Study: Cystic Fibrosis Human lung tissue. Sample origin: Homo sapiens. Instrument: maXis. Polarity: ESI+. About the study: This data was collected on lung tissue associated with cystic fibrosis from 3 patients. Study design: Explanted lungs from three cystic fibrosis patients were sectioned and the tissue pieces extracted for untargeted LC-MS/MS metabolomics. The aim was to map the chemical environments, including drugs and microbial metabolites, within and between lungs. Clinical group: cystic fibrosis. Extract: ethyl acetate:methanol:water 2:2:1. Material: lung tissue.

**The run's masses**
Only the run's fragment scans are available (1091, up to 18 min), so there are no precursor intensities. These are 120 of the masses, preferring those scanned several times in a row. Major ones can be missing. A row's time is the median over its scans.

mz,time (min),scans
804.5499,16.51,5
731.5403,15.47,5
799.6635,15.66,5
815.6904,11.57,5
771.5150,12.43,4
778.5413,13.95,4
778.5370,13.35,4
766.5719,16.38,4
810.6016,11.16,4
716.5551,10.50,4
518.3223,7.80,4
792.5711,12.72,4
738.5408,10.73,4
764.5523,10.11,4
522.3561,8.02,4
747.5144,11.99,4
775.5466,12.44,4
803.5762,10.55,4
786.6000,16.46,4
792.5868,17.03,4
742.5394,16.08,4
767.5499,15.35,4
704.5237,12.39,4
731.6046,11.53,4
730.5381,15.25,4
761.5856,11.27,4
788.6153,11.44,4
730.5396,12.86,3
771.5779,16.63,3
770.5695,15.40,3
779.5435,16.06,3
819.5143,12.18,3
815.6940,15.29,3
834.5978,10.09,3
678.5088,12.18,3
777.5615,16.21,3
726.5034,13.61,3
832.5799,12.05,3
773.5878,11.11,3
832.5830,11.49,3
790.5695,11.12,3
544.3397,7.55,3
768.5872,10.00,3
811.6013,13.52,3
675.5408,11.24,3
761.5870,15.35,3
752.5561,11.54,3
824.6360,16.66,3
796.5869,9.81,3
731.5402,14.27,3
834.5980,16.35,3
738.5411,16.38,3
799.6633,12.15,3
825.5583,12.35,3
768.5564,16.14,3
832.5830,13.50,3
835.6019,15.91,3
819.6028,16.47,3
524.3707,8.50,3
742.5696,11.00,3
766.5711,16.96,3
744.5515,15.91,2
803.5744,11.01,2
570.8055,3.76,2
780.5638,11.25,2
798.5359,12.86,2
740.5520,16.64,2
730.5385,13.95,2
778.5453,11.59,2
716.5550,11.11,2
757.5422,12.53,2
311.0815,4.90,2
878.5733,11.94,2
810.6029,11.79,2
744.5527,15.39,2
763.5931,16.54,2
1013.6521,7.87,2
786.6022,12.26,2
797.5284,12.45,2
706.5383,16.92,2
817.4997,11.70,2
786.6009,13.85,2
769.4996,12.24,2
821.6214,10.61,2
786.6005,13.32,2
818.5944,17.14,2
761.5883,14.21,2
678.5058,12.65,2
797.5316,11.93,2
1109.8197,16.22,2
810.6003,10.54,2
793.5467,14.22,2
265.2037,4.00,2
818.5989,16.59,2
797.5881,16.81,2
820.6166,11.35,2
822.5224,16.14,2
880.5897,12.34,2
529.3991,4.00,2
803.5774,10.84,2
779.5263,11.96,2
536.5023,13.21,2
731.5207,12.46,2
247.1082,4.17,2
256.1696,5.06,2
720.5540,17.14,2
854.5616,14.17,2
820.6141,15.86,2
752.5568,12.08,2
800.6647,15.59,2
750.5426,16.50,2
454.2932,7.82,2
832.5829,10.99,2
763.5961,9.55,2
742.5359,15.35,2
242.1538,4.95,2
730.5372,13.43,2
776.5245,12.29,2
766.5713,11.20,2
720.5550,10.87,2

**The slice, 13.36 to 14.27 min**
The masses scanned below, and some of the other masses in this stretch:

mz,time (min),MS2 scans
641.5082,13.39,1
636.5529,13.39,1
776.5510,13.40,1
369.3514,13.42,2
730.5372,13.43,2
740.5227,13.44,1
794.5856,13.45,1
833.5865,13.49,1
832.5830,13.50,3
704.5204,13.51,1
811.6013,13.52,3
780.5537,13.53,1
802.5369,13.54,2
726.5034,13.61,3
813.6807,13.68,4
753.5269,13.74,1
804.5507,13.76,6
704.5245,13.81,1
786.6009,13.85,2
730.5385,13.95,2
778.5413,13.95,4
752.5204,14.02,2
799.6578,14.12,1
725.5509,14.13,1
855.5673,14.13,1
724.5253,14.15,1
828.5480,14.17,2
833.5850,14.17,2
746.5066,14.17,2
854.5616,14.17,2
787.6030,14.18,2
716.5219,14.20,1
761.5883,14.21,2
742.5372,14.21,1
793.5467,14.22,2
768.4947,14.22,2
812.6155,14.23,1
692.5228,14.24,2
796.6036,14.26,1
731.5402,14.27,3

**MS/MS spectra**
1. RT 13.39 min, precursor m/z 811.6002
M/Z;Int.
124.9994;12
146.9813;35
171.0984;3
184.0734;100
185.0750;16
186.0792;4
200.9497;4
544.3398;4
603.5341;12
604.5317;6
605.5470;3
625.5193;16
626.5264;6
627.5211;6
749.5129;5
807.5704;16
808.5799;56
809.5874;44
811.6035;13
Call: Ion formula probably C46H85NO8P+. The selected precursor is its M+1 isotope peak.

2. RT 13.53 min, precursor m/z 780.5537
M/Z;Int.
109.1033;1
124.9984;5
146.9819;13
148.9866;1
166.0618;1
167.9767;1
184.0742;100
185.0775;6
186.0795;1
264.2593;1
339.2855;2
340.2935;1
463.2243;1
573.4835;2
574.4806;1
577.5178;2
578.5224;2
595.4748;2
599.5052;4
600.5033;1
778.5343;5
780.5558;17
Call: Likely formula C44H78NO8P ([M+H]+, ion C44H79NO8P+). Class: Glycerophospholipids.

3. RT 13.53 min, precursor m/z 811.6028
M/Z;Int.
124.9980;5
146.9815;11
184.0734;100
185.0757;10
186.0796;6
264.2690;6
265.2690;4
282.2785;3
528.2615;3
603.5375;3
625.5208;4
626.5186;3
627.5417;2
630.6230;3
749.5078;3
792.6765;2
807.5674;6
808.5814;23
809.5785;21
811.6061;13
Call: Likely the lipid PC 38:4 (C46H84NO8P, [M+H]+). The selected precursor is its M+1 isotope peak.

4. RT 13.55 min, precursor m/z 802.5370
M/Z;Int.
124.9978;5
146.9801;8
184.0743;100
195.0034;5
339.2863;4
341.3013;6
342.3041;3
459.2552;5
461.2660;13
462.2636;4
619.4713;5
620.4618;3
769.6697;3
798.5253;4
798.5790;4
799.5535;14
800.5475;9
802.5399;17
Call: Likely formula C46H76NO8P ([M+H]+, ion C46H77NO8P+). This scan alone may not settle the call.
Assigned peaks: 802.5399 C46H77NO8P+ (precursor); 461.2660 C23H42O7P+

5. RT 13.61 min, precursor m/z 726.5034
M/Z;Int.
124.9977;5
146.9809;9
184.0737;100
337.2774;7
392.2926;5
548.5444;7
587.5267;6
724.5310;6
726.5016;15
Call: Likely the lipid PC 32:4 (C40H72NO8P, [M+H]+).

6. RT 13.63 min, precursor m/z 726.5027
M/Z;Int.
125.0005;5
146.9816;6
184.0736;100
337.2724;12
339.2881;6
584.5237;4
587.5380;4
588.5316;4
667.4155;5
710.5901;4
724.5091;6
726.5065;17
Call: Likely the lipid PC 32:4 (C40H72NO8P, [M+H]+).
Assigned peaks: 726.5065 C40H73NO8P+ (precursor); 339.2881 C21H39O3+; 337.2724 C21H37O3+

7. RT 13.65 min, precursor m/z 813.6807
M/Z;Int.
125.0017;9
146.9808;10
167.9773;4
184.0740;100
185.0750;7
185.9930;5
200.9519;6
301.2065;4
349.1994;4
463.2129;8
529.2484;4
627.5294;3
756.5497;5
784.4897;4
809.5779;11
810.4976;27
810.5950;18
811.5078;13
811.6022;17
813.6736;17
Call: Likely the lipid SM 42:2;O2 (C47H93N2O6P, [M+H]+). This scan alone may not settle the call.

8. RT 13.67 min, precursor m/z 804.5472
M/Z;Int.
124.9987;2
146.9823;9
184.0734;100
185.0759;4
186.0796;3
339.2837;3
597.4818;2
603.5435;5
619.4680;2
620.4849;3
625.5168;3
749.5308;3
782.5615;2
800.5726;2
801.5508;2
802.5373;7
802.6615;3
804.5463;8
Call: Likely the lipid PC 38:7 (C46H78NO8P, [M+H]+). This scan alone may not settle the call.

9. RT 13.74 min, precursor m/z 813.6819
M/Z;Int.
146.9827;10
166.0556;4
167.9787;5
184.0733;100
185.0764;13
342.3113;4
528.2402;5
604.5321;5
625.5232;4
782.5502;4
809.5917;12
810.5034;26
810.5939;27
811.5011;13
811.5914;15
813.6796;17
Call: Tentatively the lipid SM 42:2;O2 (C47H93N2O6P, [M+H]+).

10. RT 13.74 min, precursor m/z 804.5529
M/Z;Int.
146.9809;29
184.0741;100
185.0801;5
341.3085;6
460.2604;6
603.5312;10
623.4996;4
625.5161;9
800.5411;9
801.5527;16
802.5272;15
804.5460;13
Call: [M+H]+ of PC 38:7, C46H78NO8P. This scan alone may not settle the call.
Assigned peaks: 804.5460 C46H79NO8P+ (precursor); 460.2604 C26H39NO4P+

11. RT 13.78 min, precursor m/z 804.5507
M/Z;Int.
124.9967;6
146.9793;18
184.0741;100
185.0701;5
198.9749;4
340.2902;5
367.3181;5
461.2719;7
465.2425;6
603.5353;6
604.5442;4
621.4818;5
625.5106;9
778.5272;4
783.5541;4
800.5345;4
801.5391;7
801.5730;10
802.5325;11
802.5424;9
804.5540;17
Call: Likely the lipid PC 38:7 (C46H78NO8P, [M+H]+). This scan alone may not settle the call.
Assigned peaks: 804.5540 C46H79NO8P+ (precursor); 603.5353 C39H71O4+; 465.2425 C25H38O6P+; 367.3181 C23H43O3+

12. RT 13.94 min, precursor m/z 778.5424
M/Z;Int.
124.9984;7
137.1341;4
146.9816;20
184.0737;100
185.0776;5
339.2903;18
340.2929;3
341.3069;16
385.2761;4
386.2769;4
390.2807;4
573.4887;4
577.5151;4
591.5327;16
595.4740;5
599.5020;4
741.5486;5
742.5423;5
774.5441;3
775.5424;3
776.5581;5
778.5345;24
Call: Ion formula probably C44H77NO8P+. This scan alone may not settle the call.
Assigned peaks: 778.5345 C44H77NO8P+ (precursor); 599.5020 C39H67O4+; 591.5327 C38H71O4+; 341.3069 C21H41O3+; 339.2903 C21H39O3+

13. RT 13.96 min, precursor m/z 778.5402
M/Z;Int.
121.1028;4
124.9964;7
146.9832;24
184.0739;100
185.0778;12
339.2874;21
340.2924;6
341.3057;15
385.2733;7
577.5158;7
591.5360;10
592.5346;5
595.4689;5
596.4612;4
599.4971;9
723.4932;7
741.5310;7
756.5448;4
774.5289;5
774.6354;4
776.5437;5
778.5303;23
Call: Likely formula C44H76NO8P ([M+H]+, ion C44H77NO8P+). Class: Glycerophospholipids. This scan alone may not settle the call.
Assigned peaks: 778.5303 C44H77NO8P+ (precursor); 723.4932 C41H72O8P+ (loss of C3H5N); 591.5360 C38H71O4+; 341.3057 C21H41O3+; 339.2874 C21H39O3+

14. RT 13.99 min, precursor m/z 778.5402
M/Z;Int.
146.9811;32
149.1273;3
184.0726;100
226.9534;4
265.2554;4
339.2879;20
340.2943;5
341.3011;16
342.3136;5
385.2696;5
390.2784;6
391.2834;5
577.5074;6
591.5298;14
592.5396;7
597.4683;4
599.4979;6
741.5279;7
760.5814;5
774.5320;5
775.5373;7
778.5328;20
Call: Likely formula C44H76NO8P ([M+H]+, ion C44H77NO8P+). Class: Glycerophospholipids. This scan alone may not settle the call.
Assigned peaks: 778.5328 C44H77NO8P+ (precursor); 391.2834 C24H39O4+; 385.2696 C18H42O6P+; 342.3136 C24H40N+; 339.2879 C21H39O3+

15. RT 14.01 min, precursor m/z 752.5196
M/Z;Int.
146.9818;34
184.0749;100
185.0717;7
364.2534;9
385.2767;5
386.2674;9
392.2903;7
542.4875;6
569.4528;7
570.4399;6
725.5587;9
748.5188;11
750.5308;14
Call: Tentatively the lipid PC 34:5 (C42H74NO8P, [M+H]+). This scan alone may not settle the call.
Assigned peaks: 392.2903 C20H43NO4P+

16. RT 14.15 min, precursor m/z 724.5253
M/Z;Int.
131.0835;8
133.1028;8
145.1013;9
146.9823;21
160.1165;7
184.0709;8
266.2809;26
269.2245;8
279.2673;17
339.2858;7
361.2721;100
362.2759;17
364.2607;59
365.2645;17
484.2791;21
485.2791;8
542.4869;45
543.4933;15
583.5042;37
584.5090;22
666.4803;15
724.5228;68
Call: Ion formula C41H75NO7P+; adduct and structure open. Class: Glycerophospholipids.
Assigned peaks: 724.5228 C41H75NO7P+ (precursor); 666.4803 C38H69NO6P+ (loss of C3H6O); 484.2791 C25H43NO6P+; 361.2721 C23H37O3+; 279.2673 C19H35O+; 269.2245 C20H29+; 145.1013 C11H13+

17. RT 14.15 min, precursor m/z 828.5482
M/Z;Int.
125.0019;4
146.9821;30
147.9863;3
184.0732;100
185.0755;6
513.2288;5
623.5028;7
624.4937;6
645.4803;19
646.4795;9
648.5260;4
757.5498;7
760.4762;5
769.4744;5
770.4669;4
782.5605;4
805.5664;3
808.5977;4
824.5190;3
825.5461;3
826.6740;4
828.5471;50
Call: Ion formula probably C46H80NNaO8P+. Class: Glycerophospholipids.
Assigned peaks: 828.5471 C46H80NNaO8P+ (precursor); 770.4669 C42H70NNaO8P+ (loss of C4H10); 769.4744 C43H71NaO8P+ (loss of C3H9N)

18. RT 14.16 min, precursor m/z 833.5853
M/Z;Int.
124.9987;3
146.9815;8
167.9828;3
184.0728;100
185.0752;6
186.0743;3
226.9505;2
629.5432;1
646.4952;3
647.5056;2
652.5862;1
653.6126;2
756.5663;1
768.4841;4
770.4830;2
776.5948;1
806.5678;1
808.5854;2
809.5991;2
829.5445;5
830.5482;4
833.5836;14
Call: Likely the lipid PC 40:7 (C48H82NO8P, [M+H]+). The selected precursor is its M+1 isotope peak.

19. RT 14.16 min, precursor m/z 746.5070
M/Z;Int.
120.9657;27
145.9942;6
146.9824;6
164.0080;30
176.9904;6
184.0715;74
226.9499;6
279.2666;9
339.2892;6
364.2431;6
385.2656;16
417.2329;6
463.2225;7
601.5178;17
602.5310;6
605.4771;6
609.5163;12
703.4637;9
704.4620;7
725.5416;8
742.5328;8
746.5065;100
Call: Ion formula probably C43H73NO7P+. This scan alone may not settle the call.
Assigned peaks: 746.5065 C43H73NO7P+ (precursor); 704.4620 C40H67NO7P+ (loss of C3H6); 703.4637 C41H68O7P+ (loss of C2H5N); 602.5310 C42H68NO+; 601.5178 C39H69O4+; 463.2225 C25H36O6P+; 339.2892 C21H39O3+; 279.2666 C19H35O+

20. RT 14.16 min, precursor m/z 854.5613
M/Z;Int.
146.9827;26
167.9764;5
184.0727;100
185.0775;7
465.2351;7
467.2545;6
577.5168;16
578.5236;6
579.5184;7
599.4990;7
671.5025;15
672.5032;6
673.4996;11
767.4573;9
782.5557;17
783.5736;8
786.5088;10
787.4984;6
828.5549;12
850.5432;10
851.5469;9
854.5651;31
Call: Ion formula probably C50H81NO8P+. This scan alone may not settle the call.
Assigned peaks: 854.5651 C50H81NO8P+ (precursor); 828.5549 C48H79NO8P+ (loss of C2H2); 786.5088 C45H73NO8P+ (loss of C5H8); 767.4573 C45H68O8P+ (loss of C5H13N); 579.5184 C40H67O2+; 577.5168 C37H69O4+

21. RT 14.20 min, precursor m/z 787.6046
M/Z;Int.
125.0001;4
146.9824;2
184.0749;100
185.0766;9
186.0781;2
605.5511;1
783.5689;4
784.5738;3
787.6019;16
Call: Ion formula C44H85NO8P+; adduct and structure open. Class: Glycerophospholipids. The selected precursor is its M+1 isotope peak.

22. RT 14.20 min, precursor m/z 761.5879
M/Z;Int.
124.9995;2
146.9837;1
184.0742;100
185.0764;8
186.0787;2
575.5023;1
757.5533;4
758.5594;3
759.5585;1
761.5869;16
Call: Likely the lipid PC 34:1 (C42H82NO8P, [M+H]+). The selected precursor is its M+1 isotope peak.

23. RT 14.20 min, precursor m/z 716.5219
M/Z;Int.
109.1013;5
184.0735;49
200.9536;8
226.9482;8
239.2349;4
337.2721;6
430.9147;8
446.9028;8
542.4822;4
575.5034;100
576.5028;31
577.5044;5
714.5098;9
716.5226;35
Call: Ion formula C39H75NO8P+; adduct and structure open. Class: Glycerophospholipids.
Assigned peaks: 716.5226 C39H75NO8P+ (precursor); 575.5034 C37H67O4+; 337.2721 C21H37O3+; 239.2349 C16H31O+; 109.1013 C8H13+

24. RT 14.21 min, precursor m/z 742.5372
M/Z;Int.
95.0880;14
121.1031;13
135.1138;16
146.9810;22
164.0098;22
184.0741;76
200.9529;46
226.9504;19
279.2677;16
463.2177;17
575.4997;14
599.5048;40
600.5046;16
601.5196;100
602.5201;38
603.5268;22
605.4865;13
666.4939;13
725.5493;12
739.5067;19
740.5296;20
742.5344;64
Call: Ion formula C41H77NO8P+; adduct and structure open. Class: Glycerophospholipids.
Assigned peaks: 601.5196 C39H69O4+; 599.5048 C39H67O4+; 279.2677 C19H35O+; 164.0098 C4H7NO4P+

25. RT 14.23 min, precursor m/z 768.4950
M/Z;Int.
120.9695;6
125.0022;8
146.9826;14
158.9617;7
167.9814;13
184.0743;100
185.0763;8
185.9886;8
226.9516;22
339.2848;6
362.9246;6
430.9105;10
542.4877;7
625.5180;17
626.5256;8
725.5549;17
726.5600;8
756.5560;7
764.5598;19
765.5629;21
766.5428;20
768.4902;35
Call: Tentatively the lipid PC 32:2 (C40H76NO8P, [M+K]+). Another ion of the same compound would help confirm this.
Assigned peaks: 768.4902 C40H76KNO8P+ (precursor); 226.9516 C6H5KO5P+; 167.9814 CH8KNO4P+; 158.9617 C3H5KO3P+

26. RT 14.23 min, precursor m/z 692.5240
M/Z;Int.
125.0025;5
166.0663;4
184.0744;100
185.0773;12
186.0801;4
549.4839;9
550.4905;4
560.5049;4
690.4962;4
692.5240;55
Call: Lipid: PC 29:0 (C37H74NO8P, [M+H]+).
Assigned peaks: 692.5240 C37H75NO8P+ (precursor); 166.0663 C12H8N+

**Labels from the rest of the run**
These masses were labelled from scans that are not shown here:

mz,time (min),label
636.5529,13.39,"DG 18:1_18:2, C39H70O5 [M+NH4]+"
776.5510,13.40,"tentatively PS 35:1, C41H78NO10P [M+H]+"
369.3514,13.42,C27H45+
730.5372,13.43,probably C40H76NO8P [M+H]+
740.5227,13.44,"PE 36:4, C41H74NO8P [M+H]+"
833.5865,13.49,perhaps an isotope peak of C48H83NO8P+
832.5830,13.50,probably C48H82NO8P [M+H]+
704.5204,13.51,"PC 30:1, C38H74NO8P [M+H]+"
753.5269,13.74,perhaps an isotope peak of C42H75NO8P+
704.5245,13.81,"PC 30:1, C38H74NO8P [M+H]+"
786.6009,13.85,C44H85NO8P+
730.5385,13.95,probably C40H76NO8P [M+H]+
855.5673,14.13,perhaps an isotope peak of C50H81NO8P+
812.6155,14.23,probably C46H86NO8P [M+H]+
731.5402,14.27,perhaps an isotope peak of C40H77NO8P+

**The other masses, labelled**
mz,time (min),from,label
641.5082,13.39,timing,probably [M+Na]+ of the molecule that gives 636.5529 (DG 18:1_18:2)
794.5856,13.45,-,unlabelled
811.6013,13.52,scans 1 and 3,perhaps an isotope peak of C46H85NO8P+
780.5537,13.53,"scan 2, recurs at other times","probably C44H78NO8P [M+H]+ (perhaps background, or a peak's tail)"
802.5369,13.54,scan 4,probably C46H76NO8P [M+H]+
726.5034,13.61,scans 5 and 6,"likely PC 32:4, C40H72NO8P [M+H]+"
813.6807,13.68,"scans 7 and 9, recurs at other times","likely SM 42:2;O2, C47H93N2O6P [M+H]+ (perhaps background, or a peak's tail)"
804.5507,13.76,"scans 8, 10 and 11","likely PC 38:7, C46H78NO8P [M+H]+"
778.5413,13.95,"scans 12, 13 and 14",probably C44H76NO8P [M+H]+
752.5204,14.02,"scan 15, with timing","tentatively PC 34:5, C42H74NO8P [M+H]+, though it may just be [M+Na]+ of the molecule that gives 730.5385 (C40H76NO8P)"
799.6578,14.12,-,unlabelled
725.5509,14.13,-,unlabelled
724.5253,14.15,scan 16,C41H75NO7P+
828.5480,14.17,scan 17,tentatively C46H80NNaO8P+
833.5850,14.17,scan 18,perhaps an isotope peak of C48H83NO8P+
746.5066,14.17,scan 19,tentatively C43H73NO7P+
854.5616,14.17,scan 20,tentatively C50H81NO8P+
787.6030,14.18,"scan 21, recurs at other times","perhaps an isotope peak of C44H85NO8P+ (perhaps background, or a peak's tail)"
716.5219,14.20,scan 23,C39H75NO8P+
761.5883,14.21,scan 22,perhaps an isotope peak of C42H83NO8P+
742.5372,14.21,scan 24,C41H77NO8P+
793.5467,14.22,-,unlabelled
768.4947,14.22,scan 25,"tentatively PC 32:2, C40H76NO8P [M+K]+"
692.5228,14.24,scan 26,"PC 29:0, C37H74NO8P [M+H]+"
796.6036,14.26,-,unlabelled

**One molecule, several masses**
- At 13.39 min, 2 masses probably come from one molecule, DG 18:1_18:2 (C39H70O5): 636.5529 [M+NH4]+ and 641.5082 [M+Na]+.